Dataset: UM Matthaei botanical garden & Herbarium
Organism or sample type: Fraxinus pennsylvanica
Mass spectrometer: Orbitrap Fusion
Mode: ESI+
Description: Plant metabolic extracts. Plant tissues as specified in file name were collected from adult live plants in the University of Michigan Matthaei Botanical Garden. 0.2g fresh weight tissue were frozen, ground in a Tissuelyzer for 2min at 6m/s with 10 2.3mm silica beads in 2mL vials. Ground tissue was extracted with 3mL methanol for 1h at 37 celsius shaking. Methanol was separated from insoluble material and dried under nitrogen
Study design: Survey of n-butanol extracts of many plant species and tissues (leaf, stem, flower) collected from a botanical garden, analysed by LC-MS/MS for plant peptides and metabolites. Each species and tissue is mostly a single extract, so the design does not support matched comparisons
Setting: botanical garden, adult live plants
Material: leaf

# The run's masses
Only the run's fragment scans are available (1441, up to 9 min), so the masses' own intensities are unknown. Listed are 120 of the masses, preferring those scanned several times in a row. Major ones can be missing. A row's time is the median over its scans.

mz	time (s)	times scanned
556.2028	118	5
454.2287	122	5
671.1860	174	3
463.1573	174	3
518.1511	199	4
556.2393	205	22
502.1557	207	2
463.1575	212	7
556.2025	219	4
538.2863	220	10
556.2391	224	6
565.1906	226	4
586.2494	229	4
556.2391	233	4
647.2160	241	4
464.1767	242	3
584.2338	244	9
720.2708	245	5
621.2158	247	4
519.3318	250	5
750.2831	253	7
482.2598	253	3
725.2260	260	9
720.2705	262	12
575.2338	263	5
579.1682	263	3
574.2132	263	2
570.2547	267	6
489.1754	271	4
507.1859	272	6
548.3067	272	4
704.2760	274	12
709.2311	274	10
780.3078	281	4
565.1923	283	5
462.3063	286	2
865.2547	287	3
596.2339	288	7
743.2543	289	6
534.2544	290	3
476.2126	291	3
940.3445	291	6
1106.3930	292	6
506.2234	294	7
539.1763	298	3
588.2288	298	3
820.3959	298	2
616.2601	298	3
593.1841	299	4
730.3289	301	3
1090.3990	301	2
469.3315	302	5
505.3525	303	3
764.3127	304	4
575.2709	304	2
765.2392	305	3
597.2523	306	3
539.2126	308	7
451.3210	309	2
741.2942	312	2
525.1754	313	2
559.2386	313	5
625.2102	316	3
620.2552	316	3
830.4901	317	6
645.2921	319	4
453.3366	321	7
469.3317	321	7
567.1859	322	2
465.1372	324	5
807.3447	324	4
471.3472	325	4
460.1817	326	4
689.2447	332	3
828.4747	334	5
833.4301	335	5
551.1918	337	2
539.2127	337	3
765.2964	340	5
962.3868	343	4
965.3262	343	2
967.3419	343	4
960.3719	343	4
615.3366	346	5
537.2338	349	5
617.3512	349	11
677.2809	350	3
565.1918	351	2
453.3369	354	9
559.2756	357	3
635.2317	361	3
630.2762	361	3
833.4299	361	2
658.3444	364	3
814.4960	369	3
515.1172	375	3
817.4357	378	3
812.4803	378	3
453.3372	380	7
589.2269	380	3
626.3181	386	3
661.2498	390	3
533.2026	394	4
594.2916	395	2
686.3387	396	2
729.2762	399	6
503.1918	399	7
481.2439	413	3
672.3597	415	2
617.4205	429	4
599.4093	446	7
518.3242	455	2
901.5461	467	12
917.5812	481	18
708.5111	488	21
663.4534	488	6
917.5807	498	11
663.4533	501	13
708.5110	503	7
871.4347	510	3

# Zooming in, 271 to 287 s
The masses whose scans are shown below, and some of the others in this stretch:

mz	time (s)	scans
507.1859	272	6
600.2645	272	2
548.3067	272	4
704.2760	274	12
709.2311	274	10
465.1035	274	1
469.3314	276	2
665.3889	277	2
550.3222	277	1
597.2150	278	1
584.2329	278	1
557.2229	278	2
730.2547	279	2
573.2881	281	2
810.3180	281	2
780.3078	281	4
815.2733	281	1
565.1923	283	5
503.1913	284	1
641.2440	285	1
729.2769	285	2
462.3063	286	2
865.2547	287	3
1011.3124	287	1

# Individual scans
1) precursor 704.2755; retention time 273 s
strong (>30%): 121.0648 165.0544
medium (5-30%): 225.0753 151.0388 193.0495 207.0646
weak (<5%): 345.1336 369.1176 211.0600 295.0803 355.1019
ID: C31H42O17, [M+NH4]+: Nuezhenide or an isomer (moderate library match). O(CC1OC(OCCc2ccc(O)cc2)C(O)C(O)C1O)C(=O)CC1C(C(=O)OC)=COC(OC2OC(CO)C(O)C(O)C2O)C1=CC The spectrum does not separate it from Excelside b (CC=C1C(OC2OC(COC3OC(CO)C(O)C(O)C3O)C(O)C(O)C2O)OC=C(C(=O)OC)C1CC(=O)OCCc1ccc(O)cc1).
Annotated peaks:
  121.0648 C8H9O+
  151.0388 C8H7O3+
  165.0544 C9H9O3+
  193.0495 C10H9O4+
  207.0646 C11H11O4+
  211.0600 C10H11O5+
  225.0753 C11H13O5+
  295.0803 C14H15O7+
  355.1019 C16H19O9+
  369.1176 C17H21O9+

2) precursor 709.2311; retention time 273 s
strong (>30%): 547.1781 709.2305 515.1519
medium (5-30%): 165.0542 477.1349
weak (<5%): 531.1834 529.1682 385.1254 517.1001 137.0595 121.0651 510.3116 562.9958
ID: Comes out with scan 1, and the two masses fit one molecule, C31H42O17, as [M+NH4]+ there and [M+Na]+ here. C31H42O17, [M+Na]+: Nuezhenide or an isomer (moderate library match). CC=C1C(OC2OC(CO)C(O)C(O)C2O)OC=C(C(=O)OC)C1CC(=O)OCC1OC(OCCc2ccc(O)cc2)C(O)C(O)C1O.
Annotated peaks:
  121.0651 C8H9O+
  165.0542 C9H9O3+
  515.1519 C24H28NaO11+
  529.1682 C25H30NaO11+
  547.1781 C25H32NaO12+
  709.2305 C31H42NaO17+ (precursor)

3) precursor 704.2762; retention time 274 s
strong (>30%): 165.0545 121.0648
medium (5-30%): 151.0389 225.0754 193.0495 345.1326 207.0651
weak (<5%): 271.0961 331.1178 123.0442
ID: Tentative: Nuezhenide (C31H42O17, [M+NH4]+), CC=C1C(OC2OC(CO)C(O)C(O)C2O)OC=C(C(=O)OC)C1CC(=O)OCC1OC(OCCc2ccc(O)cc2)C(O)C(O)C1O, or a close isomer.
Annotated peaks:
  121.0648 C8H9O+
  151.0389 C8H7O3+
  165.0545 C9H9O3+
  193.0495 C10H9O4+
  207.0651 C11H11O4+
  225.0754 C11H13O5+

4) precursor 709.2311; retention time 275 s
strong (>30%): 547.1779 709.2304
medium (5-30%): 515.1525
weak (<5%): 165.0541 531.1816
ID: Appears at about the same time as scan 1, and together they fit one molecule, C31H42O17, as [M+NH4]+ there and [M+Na]+ here. Level 2: Nuezhenide | C31H42O17 | [M+Na]+ | CC=C1C(OC2OC(CO)C(O)C(O)C2O)OC=C(C(=O)OC)C1CC(=O)OCC1OC(OCCc2ccc(O)cc2)C(O)C(O)C1O Regioisomers cannot be ruled out by MS2.
Annotated peaks:
  165.0541 C9H9O3+
  515.1525 C24H28NaO11+
  531.1816 C25H32NaO11+
  547.1779 C25H32NaO12+
  709.2304 C31H42NaO17+ (precursor)

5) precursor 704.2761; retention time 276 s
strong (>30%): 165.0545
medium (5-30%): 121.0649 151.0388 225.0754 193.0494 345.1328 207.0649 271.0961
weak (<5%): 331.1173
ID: Comes out with scan 4, and together they fit one molecule, C31H42O17, as [M+Na]+ there and [M+NH4]+ here. Putatively Nuezhenide (C31H42O17, [M+NH4]+): CC=C1C(OC2OC(CO)C(O)C(O)C2O)OC=C(C(=O)OC)C1CC(=O)OCC1OC(OCCc2ccc(O)cc2)C(O)C(O)C1O Stereochemistry is not determined.
Annotated peaks:
  121.0649 C8H9O+
  151.0388 C8H7O3+
  165.0545 C9H9O3+
  193.0494 C10H9O4+
  207.0649 C11H11O4+
  225.0754 C11H13O5+

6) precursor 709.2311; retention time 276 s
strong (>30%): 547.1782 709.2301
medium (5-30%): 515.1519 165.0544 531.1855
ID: Appears at about the same time as scan 1, and the two masses fit one molecule, C31H42O17, as [M+NH4]+ there and [M+Na]+ here. Putatively Nuezhenide (C31H42O17, [M+Na]+): CC=C1C(OC2OC(CO)C(O)C(O)C2O)OC=C(C(=O)OC)C1CC(=O)OCC1OC(OCCc2ccc(O)cc2)C(O)C(O)C1O Isomers are not excluded.
Annotated peaks:
  165.0544 C9H9O3+
  515.1519 C24H28NaO11+
  547.1782 C25H32NaO12+
  709.2301 C31H42NaO17+ (precursor)

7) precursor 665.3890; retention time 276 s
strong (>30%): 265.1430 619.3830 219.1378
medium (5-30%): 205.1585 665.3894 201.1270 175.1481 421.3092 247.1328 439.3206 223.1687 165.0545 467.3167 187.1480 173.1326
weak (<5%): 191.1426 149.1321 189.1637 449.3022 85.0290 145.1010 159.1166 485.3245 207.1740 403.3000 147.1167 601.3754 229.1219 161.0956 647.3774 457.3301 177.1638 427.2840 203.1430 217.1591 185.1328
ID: Likely formula C36H56O11 ([M+H]+, ion C36H57O11+).
Annotated peaks:
  85.0290 C4H5O2+
  145.1010 C11H13+
  149.1321 C11H17+
  159.1166 C12H15+
  165.0545 C9H9O3+
  173.1326 C13H17+
  175.1481 C13H19+
  187.1480 C14H19+
  189.1637 C14H21+
  191.1426 C13H19O+
  201.1270 C14H17O+
  205.1585 C14H21O+
  219.1378 C14H19O2+
  223.1687 C14H23O2+
  247.1328 C15H19O3+
  265.1430 C15H21O4+
  421.3092 C29H41O2+
  439.3206 C29H43O3+
  467.3167 C30H43O4+
  485.3245 C30H45O5+
  619.3830 C35H55O9+ (CH2O2 lost)
  665.3894 C36H57O11+ (precursor)

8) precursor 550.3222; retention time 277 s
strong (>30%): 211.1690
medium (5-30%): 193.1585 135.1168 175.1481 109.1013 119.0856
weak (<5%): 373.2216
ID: Likely formula C26H44O11 ([M+NH4]+, ion C26H48NO11+).
Annotated peaks:
  109.1013 C8H13+
  119.0856 C9H11+
  135.1168 C10H15+
  175.1481 C13H19+
  193.1585 C13H21O+
  211.1690 C13H23O2+

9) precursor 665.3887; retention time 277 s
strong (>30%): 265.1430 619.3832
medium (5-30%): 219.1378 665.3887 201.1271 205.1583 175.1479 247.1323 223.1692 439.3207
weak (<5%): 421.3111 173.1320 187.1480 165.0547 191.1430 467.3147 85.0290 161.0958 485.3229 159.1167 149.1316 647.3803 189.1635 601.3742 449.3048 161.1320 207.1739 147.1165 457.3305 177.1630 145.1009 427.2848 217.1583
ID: Likely formula C36H56O11 ([M+H]+, ion C36H57O11+).
Annotated peaks:
  165.0547 C9H9O3+
  173.1320 C13H17+
  175.1479 C13H19+
  187.1480 C14H19+
  201.1271 C14H17O+
  205.1583 C14H21O+
  219.1378 C14H19O2+
  223.1692 C14H23O2+
  247.1323 C15H19O3+
  265.1430 C15H21O4+
  421.3111 C29H41O2+
  439.3207 C29H43O3+
  619.3832 C35H55O9+ (CH2O2 lost)
  665.3887 C36H57O11+ (precursor)

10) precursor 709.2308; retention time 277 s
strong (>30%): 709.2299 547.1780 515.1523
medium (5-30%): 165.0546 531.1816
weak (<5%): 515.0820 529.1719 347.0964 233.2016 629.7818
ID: Comes out with scan 1, and together they fit one molecule, C31H42O17, as [M+NH4]+ there and [M+Na]+ here. [M+Na]+ of Nuezhenide (C31H42O17); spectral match. CC=C1C(OC2OC(CO)C(O)C(O)C2O)OC=C(C(=O)OC)C1CC(=O)OCC1OC(OCCc2ccc(O)cc2)C(O)C(O)C1O Regioisomers cannot be ruled out by MS2.
Annotated peaks:
  165.0546 C9H9O3+
  515.1523 C24H28NaO11+
  529.1719 C18H34NaO16+
  531.1816 C25H32NaO11+
  547.1780 C25H32NaO12+
  709.2299 C31H42NaO17+ (precursor)

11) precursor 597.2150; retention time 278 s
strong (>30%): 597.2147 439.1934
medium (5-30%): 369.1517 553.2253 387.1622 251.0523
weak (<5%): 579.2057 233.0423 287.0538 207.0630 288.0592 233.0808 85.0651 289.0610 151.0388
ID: Likely formula C26H38O14 ([M+Na]+, ion C26H38NaO14+). Likely class: Saccharolipids.
Annotated peaks:
  207.0630 C9H12NaO4+
  233.0423 C10H10NaO5+
  251.0523 C10H12NaO6+
  369.1517 C16H26NaO8+
  387.1622 C16H28NaO9+
  439.1934 C20H32NaO9+
  553.2253 C25H38NaO12+ (CO2 lost)
  579.2057 C26H36NaO13+ (H2O lost)
  597.2147 C26H38NaO14+ (precursor)

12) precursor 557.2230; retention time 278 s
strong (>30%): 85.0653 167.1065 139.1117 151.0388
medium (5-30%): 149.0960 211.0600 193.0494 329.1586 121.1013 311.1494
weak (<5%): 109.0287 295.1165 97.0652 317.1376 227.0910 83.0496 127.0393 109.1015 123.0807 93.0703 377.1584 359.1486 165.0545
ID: Composition C26H37O13+; not identified further.
Annotated peaks:
  85.0653 C5H9O+
  109.0287 C6H5O2+
  121.1013 C9H13+
  139.1117 C9H15O+
  149.0960 C10H13O+
  151.0388 C8H7O3+
  167.1065 C10H15O2+
  193.0494 C10H9O4+
  211.0600 C10H11O5+
  295.1165 C15H19O6+
  311.1494 C16H23O6+
  329.1586 C16H25O7+

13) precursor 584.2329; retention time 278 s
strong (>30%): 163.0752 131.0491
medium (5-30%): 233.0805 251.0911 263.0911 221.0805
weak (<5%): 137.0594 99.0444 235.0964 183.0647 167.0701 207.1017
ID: Level 3: related to the [M+NH4]+ ion of 8-Hydroxypinoresinol 4'-glucoside, COc1cc(C2OCC3C(c4ccc(OC5OC(CO)C(O)C(O)C5O)c(OC)c4)OCC23O)ccc1O, with +CH2O (+30.0106 Da). That gives C27H34O13 ([M+NH4]+). The link is tentative.
Annotated peaks:
  131.0491 C9H7O+
  137.0594 C8H9O2+
  163.0752 C10H11O2+
  167.0701 C9H11O3+
  183.0647 C9H11O4+
  221.0805 C12H13O4+
  233.0805 C13H13O4+
  235.0964 C13H15O4+
  251.0911 C13H15O5+
  263.0911 C14H15O5+

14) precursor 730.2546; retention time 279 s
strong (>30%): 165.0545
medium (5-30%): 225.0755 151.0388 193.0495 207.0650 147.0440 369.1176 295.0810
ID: Tentative composition C32H44NO18+.
Annotated peaks:
  147.0440 C9H7O2+
  151.0388 C8H7O3+
  165.0545 C9H9O3+
  193.0495 C10H9O4+
  207.0650 C11H11O4+
  225.0755 C11H13O5+
  295.0810 C14H15O7+
  369.1176 C17H21O9+

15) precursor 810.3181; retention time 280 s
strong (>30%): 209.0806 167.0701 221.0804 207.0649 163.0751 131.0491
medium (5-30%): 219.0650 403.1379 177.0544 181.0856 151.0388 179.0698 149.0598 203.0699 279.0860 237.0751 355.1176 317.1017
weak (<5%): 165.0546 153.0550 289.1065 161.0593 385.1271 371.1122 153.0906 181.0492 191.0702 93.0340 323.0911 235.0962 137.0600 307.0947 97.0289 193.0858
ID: Likely formula C38H48O18 ([M+NH4]+, ion C38H52NO18+).
Annotated peaks:
  131.0491 C9H7O+
  149.0598 C9H9O2+
  151.0388 C8H7O3+
  163.0751 C10H11O2+
  167.0701 C9H11O3+
  177.0544 C10H9O3+
  179.0698 C10H11O3+
  181.0856 C10H13O3+
  203.0699 C12H11O3+
  207.0649 C11H11O4+
  209.0806 C11H13O4+
  219.0650 C12H11O4+
  221.0804 C12H13O4+
  237.0751 C12H13O5+
  279.0860 C14H15O6+
  317.1017 C17H17O6+
  355.1176 C20H19O6+
  403.1379 C21H23O8+

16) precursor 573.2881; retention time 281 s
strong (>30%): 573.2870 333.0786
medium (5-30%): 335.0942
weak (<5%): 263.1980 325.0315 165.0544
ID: Likely formula C26H46O12 ([M+Na]+, ion C26H46NaO12+).
Annotated peaks:
  263.1980 C15H28NaO2+
  333.0786 C11H18NaO10+
  335.0942 C11H20NaO10+
  573.2870 C26H46NaO12+ (precursor)

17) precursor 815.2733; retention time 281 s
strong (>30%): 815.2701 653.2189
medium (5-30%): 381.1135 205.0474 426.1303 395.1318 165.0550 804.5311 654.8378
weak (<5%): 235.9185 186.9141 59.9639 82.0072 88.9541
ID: Appears at about the same time as scan 15, and the two masses fit one molecule, C38H48O18, as [M+NH4]+ there and [M+Na]+ here. The ion is then C38H48NaO18+.
Annotated peaks:
  165.0550 C9H9O3+
  205.0474 C9H10NaO4+
  426.1303 C23H22O8+•
  653.2189 C32H38NaO13+
  815.2701 C38H48NaO18+ (precursor)

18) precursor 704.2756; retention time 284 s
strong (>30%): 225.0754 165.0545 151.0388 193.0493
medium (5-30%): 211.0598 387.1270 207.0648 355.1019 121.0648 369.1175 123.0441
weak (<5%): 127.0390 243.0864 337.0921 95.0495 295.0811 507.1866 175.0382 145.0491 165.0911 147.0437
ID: Comes out with scan 4, and the two masses fit one molecule, C31H42O17, as [M+Na]+ there and [M+NH4]+ here. Level 2: Nuezhenide | C31H42O17 | [M+NH4]+ | CC=C1C(OC2OC(CO)C(O)C(O)C2O)OC=C(C(=O)OC)C1CC(=O)OCC1OC(OCCc2ccc(O)cc2)C(O)C(O)C1O A positional isomer or stereoisomer could give the same spectrum.
Annotated peaks:
  121.0648 C8H9O+
  127.0390 C6H7O3+
  151.0388 C8H7O3+
  165.0545 C9H9O3+
  193.0493 C10H9O4+
  207.0648 C11H11O4+
  211.0598 C10H11O5+
  225.0754 C11H13O5+
  295.0811 C14H15O7+
  337.0921 C16H17O8+
  355.1019 C16H19O9+
  369.1175 C17H21O9+

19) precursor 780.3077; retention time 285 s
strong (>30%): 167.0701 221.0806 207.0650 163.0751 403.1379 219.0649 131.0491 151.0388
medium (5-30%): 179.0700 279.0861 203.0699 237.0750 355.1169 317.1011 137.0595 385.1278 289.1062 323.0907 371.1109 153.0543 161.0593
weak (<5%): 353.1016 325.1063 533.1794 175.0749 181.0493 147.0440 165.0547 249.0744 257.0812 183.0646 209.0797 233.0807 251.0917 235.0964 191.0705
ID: Likely formula C37H46O17 ([M+NH4]+, ion C37H50NO17+).
Annotated peaks:
  131.0491 C9H7O+
  137.0595 C8H9O2+
  151.0388 C8H7O3+
  153.0543 C8H9O3+
  161.0593 C10H9O2+
  163.0751 C10H11O2+
  167.0701 C9H11O3+
  175.0749 C11H11O2+
  179.0700 C10H11O3+
  181.0493 C9H9O4+
  203.0699 C12H11O3+
  207.0650 C11H11O4+
  219.0649 C12H11O4+
  221.0806 C12H13O4+
  237.0750 C12H13O5+
  279.0861 C14H15O6+
  289.1062 C16H17O5+
  317.1011 C17H17O6+
  323.0907 C19H15O5+
  325.1063 C19H17O5+
  353.1016 C20H17O6+
  355.1169 C20H19O6+
  371.1109 C20H19O7+
  385.1278 C21H21O7+
  403.1379 C21H23O8+

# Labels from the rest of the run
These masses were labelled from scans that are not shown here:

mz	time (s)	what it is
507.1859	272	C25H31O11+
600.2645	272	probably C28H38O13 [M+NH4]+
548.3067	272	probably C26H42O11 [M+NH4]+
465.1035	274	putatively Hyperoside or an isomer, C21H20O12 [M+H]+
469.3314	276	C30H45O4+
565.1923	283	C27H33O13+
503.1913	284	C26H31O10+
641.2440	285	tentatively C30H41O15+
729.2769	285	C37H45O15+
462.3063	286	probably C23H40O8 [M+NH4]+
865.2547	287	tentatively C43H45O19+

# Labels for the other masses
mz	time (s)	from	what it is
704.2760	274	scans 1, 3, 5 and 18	putatively Nuezhenide or an isomer, C31H42O17 [M+NH4]+
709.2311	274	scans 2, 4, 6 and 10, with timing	probably [M+Na]+ of the molecule that gives 704.2760 (putatively Nuezhenide or an isomer)
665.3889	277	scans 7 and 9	probably C36H56O11 [M+H]+
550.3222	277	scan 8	probably C26H44O11 [M+NH4]+
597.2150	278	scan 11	probably C26H38O14 [M+Na]+
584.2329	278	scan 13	probably C27H34O13 [M+NH4]+
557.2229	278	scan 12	C26H37O13+
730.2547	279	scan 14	tentatively C32H44NO18+
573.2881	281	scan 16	probably C26H46O12 [M+Na]+
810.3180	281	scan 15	probably C38H48O18 [M+NH4]+
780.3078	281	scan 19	probably C37H46O17 [M+NH4]+
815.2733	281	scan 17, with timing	probably [M+Na]+ of the molecule that gives 810.3180 (C38H48O18)
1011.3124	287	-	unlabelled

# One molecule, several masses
- At 274 s, 2 masses probably come from one molecule, putatively Nuezhenide or an isomer (C31H42O17): 704.2760 [M+NH4]+ and 709.2311 [M+Na]+.
- At 281 s, 2 masses probably come from one molecule, C38H48O18: 810.3180 [M+NH4]+ and 815.2733 [M+Na]+.